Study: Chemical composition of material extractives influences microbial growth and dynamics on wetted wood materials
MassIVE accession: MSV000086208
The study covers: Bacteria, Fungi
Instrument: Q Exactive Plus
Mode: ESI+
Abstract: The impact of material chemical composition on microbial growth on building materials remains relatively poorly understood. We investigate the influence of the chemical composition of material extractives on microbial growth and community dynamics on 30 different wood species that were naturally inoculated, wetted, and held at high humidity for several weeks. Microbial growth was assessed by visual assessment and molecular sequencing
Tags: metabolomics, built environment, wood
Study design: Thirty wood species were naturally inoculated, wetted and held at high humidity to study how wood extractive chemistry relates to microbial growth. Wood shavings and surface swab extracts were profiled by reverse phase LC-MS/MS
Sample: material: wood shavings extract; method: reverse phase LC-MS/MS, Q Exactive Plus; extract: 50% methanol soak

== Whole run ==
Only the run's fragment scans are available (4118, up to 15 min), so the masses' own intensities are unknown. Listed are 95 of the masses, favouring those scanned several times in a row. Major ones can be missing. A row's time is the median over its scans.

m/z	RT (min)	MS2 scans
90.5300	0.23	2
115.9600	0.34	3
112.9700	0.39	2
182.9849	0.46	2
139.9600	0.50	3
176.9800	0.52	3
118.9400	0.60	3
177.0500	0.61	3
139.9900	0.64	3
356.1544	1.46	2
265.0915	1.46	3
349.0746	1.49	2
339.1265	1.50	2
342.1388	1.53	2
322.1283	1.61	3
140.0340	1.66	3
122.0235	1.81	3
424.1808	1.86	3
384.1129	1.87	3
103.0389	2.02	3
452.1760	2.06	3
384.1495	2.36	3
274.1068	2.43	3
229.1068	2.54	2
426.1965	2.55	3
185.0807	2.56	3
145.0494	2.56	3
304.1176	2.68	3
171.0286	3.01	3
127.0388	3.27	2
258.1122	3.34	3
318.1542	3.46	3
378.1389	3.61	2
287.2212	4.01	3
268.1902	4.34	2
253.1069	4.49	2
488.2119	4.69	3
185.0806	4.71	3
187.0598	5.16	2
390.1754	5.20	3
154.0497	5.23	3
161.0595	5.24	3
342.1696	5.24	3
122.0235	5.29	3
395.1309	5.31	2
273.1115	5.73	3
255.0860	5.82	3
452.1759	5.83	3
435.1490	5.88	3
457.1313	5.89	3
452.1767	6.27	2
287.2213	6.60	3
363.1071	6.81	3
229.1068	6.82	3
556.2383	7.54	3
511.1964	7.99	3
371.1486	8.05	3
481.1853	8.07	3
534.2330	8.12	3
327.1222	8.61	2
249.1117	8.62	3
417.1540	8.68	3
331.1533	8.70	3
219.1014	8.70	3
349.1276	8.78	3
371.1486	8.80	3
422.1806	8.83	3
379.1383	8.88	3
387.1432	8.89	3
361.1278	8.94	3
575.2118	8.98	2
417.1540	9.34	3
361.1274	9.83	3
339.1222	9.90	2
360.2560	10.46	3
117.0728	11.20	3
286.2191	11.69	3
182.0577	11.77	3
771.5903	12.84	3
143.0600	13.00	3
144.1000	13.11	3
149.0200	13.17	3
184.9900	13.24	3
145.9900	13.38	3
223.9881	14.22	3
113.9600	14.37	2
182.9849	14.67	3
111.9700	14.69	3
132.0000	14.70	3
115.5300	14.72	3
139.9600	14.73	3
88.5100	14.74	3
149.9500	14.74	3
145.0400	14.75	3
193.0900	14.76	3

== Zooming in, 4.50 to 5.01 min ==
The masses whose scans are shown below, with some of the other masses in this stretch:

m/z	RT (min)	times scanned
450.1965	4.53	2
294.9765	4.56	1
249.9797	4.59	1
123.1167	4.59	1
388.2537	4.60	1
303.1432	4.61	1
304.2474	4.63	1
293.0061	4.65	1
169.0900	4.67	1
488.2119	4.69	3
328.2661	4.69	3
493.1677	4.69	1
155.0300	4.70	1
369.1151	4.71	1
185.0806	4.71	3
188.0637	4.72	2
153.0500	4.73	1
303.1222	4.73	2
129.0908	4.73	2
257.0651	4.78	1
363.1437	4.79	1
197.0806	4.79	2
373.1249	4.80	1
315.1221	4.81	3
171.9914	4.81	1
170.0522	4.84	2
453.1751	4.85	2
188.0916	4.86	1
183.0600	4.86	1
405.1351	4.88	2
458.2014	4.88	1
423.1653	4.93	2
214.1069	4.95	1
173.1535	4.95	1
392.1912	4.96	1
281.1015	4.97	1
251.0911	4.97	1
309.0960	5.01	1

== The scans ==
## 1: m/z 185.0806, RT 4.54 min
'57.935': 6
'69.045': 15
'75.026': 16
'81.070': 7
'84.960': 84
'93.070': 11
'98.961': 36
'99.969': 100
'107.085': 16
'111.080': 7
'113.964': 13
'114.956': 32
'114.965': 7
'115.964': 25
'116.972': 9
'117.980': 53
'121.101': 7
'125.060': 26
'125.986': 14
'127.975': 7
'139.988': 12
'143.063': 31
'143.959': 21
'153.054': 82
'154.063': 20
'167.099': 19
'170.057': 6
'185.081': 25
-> Ion C9H13O4+, likely [M+H]+ of C9H12O4; structure open. Much of the strong signal is not assigned to this ion.

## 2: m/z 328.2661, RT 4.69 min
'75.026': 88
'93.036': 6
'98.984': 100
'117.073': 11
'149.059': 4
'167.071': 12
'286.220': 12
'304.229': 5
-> Losses from the precursor: C3H6 to 286.220.

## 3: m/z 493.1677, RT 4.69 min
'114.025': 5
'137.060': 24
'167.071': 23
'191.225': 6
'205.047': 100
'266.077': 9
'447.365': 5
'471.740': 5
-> Ion C22H30NaO11+, likely [M+Na]+ of C22H30O11; structure open. This ion alone may not settle the call.
Fragment ions: 137.060 = C8H9O2+; 167.071 = C9H11O3+; 205.047 = C9H10NaO4+

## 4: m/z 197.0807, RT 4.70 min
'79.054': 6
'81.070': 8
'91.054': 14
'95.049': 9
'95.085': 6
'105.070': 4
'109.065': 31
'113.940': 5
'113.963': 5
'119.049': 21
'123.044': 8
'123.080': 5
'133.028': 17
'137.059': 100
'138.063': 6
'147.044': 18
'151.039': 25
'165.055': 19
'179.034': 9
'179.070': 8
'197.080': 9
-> Level 3: related to the [M+H]+ ion of 1-(2,4-dihydroxy-5-methylphenyl)-2-(4-methylphenoxy)ethanone, Cc1ccc(OCC(=O)c2cc(C)c(O)cc2O)cc1, with -C6H4 (-76.0313 Da). Ion C10H13O4+, neutral C10H12O4. The scaffold is a hypothesis.
Fragment ions: 79.054 = C6H7+; 81.070 = C6H9+; 91.054 = C7H7+; 95.049 = C6H7O+; 109.065 = C7H9O+; 119.049 = C8H7O+; 123.044 = C7H7O2+; 137.059 = C8H9O2+; 147.044 = C9H7O2+; 151.039 = C8H7O3+; 165.055 = C9H9O3+; 179.070 = C10H11O3+; 197.080 = precursor

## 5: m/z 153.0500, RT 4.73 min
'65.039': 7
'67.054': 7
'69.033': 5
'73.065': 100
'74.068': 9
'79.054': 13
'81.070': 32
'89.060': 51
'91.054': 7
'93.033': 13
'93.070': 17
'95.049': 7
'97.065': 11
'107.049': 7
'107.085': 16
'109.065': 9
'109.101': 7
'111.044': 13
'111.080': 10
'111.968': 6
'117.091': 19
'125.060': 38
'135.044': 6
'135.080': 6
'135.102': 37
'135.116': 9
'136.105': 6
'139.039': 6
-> Small ions: 93.070 C7H9+, 79.054 C6H7+, 67.054 C5H7+, 65.039 C5H5+.

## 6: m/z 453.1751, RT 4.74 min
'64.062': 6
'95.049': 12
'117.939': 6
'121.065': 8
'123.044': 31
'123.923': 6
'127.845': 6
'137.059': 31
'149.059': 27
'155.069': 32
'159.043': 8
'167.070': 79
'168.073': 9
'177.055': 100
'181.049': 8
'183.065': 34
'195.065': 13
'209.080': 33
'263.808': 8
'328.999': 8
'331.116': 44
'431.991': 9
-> Composition C22H29O10+; not identified further.
Fragment ions: 95.049 = C6H7O+; 121.065 = C8H9O+; 123.044 = C7H7O2+; 137.059 = C8H9O2+; 149.059 = C9H9O2+; 155.069 = C8H11O3+; 159.043 = C10H7O2+; 167.070 = C9H11O3+; 177.055 = C10H9O3+; 181.049 = C9H9O4+; 183.065 = C9H11O4+; 195.065 = C10H11O4+; 209.080 = C11H13O4+; 331.116 = C18H19O6+

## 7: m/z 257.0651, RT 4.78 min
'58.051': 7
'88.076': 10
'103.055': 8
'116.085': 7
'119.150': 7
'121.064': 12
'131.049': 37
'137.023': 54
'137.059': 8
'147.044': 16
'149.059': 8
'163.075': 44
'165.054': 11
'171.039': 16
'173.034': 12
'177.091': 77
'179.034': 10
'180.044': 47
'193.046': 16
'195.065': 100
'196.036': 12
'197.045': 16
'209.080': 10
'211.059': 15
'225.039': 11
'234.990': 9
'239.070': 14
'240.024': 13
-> Tentative composition C11H13O7+.
Fragment ions: 103.055 = C8H7+; 121.064 = C8H9O+; 131.049 = C9H7O+; 137.023 = C7H5O3+; 137.059 = C8H9O2+; 147.044 = C9H7O2+; 149.059 = C9H9O2+; 165.054 = C9H9O3+; 179.034 = C9H7O4+; 195.065 = C10H11O4+; 196.036 = C9H8O5+•; 197.045 = C9H9O5+; 211.059 = C10H11O5+; 225.039 = C10H9O6+

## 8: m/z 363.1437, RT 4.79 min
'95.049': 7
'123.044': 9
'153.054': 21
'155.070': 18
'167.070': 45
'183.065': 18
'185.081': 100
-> Composition C19H23O7+; not identified further.
Fragment ions: 95.049 = C6H7O+; 123.044 = C7H7O2+; 153.054 = C8H9O3+; 155.070 = C8H11O3+; 167.070 = C9H11O3+; 183.065 = C9H11O4+; 185.081 = C9H13O4+

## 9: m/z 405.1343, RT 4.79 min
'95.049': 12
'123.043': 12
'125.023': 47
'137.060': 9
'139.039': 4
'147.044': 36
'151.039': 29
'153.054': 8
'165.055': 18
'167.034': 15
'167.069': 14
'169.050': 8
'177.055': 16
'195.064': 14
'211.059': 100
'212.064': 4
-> Small ions: 153.054 C8H9O3+, 125.023 C6H5O3+, 95.049 C6H7O+. Ranked ion formulas (unconfirmed): C24H21O6+ 0.13.

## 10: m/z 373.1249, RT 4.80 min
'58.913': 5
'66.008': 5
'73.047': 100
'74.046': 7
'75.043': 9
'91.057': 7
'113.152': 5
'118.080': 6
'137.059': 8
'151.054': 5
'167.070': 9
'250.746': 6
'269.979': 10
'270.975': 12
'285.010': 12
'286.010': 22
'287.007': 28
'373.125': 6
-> Reads as siloxane background ion.

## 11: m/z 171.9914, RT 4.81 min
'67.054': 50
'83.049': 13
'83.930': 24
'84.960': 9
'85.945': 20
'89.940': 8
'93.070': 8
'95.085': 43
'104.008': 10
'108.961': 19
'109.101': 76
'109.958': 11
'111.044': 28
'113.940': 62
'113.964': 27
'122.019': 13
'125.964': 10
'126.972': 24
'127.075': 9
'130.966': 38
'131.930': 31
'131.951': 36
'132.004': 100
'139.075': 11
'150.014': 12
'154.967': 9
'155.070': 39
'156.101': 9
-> Unassigned.

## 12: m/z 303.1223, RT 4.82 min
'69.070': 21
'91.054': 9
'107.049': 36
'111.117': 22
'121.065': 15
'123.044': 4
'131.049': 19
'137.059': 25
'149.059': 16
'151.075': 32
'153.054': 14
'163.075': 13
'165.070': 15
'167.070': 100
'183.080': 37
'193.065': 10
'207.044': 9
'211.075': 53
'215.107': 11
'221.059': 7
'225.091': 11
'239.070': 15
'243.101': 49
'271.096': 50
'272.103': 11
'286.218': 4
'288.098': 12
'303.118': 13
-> Composition C17H19O5+; not identified further.
Fragment ions: 69.070 = C5H9+; 91.054 = C7H7+; 107.049 = C7H7O+; 121.065 = C8H9O+; 123.044 = C7H7O2+; 131.049 = C9H7O+; 137.059 = C8H9O2+; 149.059 = C9H9O2+; 151.075 = C9H11O2+; 153.054 = C8H9O3+; 163.075 = C10H11O2+; 165.070 = C13H9+; 167.070 = C9H11O3+; 183.080 = C13H11O+; 193.065 = C14H9O+; 211.075 = C14H11O2+; 215.107 = C14H15O2+; 221.059 = C15H9O2+; 225.091 = C15H13O2+; 239.070 = C15H11O3+; 243.101 = C15H15O3+; 271.096 = C16H15O4+; 272.103 = C16H16O4+•; 288.098 = C16H16O5+•

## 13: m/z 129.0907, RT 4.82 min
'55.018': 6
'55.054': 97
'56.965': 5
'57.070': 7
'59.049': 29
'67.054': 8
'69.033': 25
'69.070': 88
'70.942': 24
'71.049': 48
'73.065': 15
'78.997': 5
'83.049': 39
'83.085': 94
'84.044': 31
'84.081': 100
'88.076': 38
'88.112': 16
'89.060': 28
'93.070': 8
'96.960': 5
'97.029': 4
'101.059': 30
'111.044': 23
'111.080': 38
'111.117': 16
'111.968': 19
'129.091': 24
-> Losses from the precursor: H2O to 111.080, CH2O2 to 83.085, C2H6O to 83.049, C2H4O2 to 69.070. Small ions: 111.080 C7H11O+, 101.059 C5H9O2+, 89.060 C4H9O2+, 88.076 C4H10NO+, 84.081 C5H10N+, 84.044 C4H6NO+, 83.085 C6H11+, 83.049 C5H7O+, 73.065 C4H9O+, 71.049 C4H7O+, 69.070 C5H9+, 69.033 C4H5O+, 67.054 C5H7+, 59.049 C3H7O+, 57.070 C4H9+, 55.054 C4H7+, 55.018 C3H3O+.

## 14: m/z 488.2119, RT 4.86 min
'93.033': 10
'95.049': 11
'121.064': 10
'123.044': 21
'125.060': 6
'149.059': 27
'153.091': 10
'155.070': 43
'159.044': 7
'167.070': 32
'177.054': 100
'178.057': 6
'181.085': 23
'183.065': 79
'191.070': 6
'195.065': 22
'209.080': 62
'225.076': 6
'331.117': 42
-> Comes out with scan 3, and the two masses fit one molecule, C22H30O11, as [M+Na]+ there and [M+NH4]+ here. So this ion is probably C22H34NO11+.
Fragment ions: 93.033 = C6H5O+; 95.049 = C6H7O+; 121.064 = C8H9O+; 123.044 = C7H7O2+; 125.060 = C7H9O2+; 149.059 = C9H9O2+; 153.091 = C9H13O2+; 155.070 = C8H11O3+; 159.044 = C10H7O2+; 167.070 = C9H11O3+; 177.054 = C10H9O3+; 181.085 = C10H13O3+; 183.065 = C9H11O4+; 191.070 = C11H11O3+; 195.065 = C10H11O4+; 209.080 = C11H13O4+; 225.076 = C11H13O5+
Structure candidates for C22H30O11 [M+NH4]+, most likely first: COc1cc(C(O)C(CO)Oc2c(OC)cc(C(O)C(O)CO)cc2OC)cc(OC)c1O (in silico), p=0.16; none of these, p=0.84

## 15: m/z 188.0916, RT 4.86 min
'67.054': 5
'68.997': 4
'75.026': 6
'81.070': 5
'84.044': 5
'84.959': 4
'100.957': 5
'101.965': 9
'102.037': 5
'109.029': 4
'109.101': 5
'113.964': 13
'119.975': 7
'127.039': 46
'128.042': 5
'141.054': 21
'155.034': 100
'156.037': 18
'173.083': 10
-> Tentative composition C8H14NO4+. Much of the strong signal is not assigned to this ion.

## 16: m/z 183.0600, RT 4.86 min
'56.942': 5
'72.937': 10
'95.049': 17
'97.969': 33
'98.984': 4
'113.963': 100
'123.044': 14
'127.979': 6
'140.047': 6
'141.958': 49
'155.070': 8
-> Small ions: 95.049 C6H7O+.

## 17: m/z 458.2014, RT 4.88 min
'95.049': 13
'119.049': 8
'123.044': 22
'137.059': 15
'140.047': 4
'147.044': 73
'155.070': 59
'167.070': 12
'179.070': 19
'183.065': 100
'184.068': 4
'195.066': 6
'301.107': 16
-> [M+NH4]+ of C21H28O10; a weak lead is COc1cc(C(O)C(CO)Oc2c(OC)cc(C(O)C(O)CO)cc2OC)ccc1O or something close to it.
Fragment ions: 95.049 = C6H7O+; 119.049 = C8H7O+; 123.044 = C7H7O2+; 137.059 = C8H9O2+; 147.044 = C9H7O2+; 155.070 = C8H11O3+; 167.070 = C9H11O3+; 179.070 = C10H11O3+; 183.065 = C9H11O4+; 195.066 = C10H11O4+
Structure candidates for C21H28O10 [M+NH4]+, most likely first: COc1cc(C(O)C(CO)Oc2c(OC)cc(C(O)C(O)CO)cc2OC)ccc1O, p=0.31; none of these, p=0.69

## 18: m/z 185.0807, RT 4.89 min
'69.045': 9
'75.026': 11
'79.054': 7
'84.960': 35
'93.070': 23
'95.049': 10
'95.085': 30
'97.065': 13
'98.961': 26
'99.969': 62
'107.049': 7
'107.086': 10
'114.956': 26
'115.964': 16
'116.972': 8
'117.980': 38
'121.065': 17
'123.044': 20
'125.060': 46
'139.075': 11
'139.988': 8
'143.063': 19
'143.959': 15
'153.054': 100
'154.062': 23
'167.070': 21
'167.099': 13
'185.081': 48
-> Ion C9H13O4+, likely [M+H]+ of C9H12O4; structure open.
Fragment ions: 79.054 = C6H7+; 93.070 = C7H9+; 95.049 = C6H7O+; 95.085 = C7H11+; 97.065 = C6H9O+; 107.049 = C7H7O+; 107.086 = C8H11+; 121.065 = C8H9O+; 123.044 = C7H7O2+; 125.060 = C7H9O2+; 139.075 = C8H11O2+; 153.054 = C8H9O3+; 154.062 = C8H10O3+•; 167.070 = C9H11O3+; 185.081 = precursor

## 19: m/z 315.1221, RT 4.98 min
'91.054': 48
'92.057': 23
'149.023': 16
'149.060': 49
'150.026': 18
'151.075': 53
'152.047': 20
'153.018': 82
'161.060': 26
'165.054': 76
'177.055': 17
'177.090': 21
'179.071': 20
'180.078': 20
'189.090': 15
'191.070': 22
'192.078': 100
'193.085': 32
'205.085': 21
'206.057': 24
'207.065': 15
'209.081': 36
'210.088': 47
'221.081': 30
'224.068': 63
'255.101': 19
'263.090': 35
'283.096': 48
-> Ion C18H19O5+, likely [M+H]+ of C18H18O5; structure open.
Fragment ions: 91.054 = C7H7+; 149.023 = C8H5O3+; 149.060 = C9H9O2+; 151.075 = C9H11O2+; 152.047 = C8H8O3+•; 153.018 = C7H5O4+; 161.060 = C10H9O2+; 165.054 = C9H9O3+; 177.055 = C10H9O3+; 177.090 = C11H13O2+; 179.071 = C10H11O3+; 180.078 = C10H12O3+•; 189.090 = C12H13O2+; 191.070 = C11H11O3+; 192.078 = C11H12O3+•; 193.085 = C11H13O3+; 205.085 = C12H13O3+; 206.057 = C11H10O4+•; 207.065 = C11H11O4+; 209.081 = C11H13O4+; 210.088 = C11H14O4+•; 221.081 = C12H13O4+; 224.068 = C11H12O5+•; 255.101 = C16H15O3+; 263.090 = C14H15O5+; 283.096 = C17H15O4+

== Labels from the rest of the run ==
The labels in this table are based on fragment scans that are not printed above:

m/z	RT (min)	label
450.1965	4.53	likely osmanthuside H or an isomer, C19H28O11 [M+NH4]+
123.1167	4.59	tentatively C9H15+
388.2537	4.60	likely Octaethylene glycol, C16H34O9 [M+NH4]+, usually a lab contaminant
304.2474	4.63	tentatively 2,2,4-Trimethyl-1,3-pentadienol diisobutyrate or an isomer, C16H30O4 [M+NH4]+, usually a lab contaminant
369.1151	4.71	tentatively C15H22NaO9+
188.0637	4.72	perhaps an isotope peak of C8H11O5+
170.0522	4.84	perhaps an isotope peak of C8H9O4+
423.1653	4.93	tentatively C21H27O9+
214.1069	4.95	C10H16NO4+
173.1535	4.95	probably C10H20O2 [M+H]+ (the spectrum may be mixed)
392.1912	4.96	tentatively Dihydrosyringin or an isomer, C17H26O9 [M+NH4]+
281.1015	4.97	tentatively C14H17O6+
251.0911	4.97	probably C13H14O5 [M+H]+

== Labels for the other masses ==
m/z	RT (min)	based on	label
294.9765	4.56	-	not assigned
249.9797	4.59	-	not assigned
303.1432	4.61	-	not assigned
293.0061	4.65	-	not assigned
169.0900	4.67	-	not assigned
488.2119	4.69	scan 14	probably C22H30O11 [M+NH4]+
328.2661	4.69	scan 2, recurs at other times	not assigned (perhaps background, or a peak's tail)
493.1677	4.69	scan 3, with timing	probably [M+Na]+ of the molecule that gives 488.2119 (C22H30O11)
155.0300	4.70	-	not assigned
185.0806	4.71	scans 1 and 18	probably C9H12O4 [M+H]+ (the spectrum may be mixed)
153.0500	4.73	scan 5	not assigned
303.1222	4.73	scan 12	C17H19O5+
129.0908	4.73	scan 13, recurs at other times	not assigned (perhaps background, or a peak's tail)
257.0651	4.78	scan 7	tentatively C11H13O7+
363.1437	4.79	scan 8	C19H23O7+
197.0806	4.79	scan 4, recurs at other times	probably C10H12O4 [M+H]+ (perhaps background, or a peak's tail)
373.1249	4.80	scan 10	probably a siloxane background ion
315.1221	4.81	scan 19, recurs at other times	probably C18H18O5 [M+H]+ (perhaps background, or a peak's tail)
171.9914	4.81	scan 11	not assigned
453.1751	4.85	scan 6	C22H29O10+
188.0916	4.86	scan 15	tentatively C8H14NO4+ (the spectrum may be mixed)
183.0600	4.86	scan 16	not assigned
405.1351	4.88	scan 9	not assigned
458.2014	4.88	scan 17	tentatively COc1cc(C(O)C(CO)Oc2c(OC)cc(C(O)C(O)CO)cc2OC)ccc1O or an isomer, C21H28O10 [M+NH4]+
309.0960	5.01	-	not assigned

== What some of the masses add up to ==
- At 4.69 min, 2 masses probably come from one molecule, C22H30O11: 488.2119 [M+NH4]+ and 493.1677 [M+Na]+.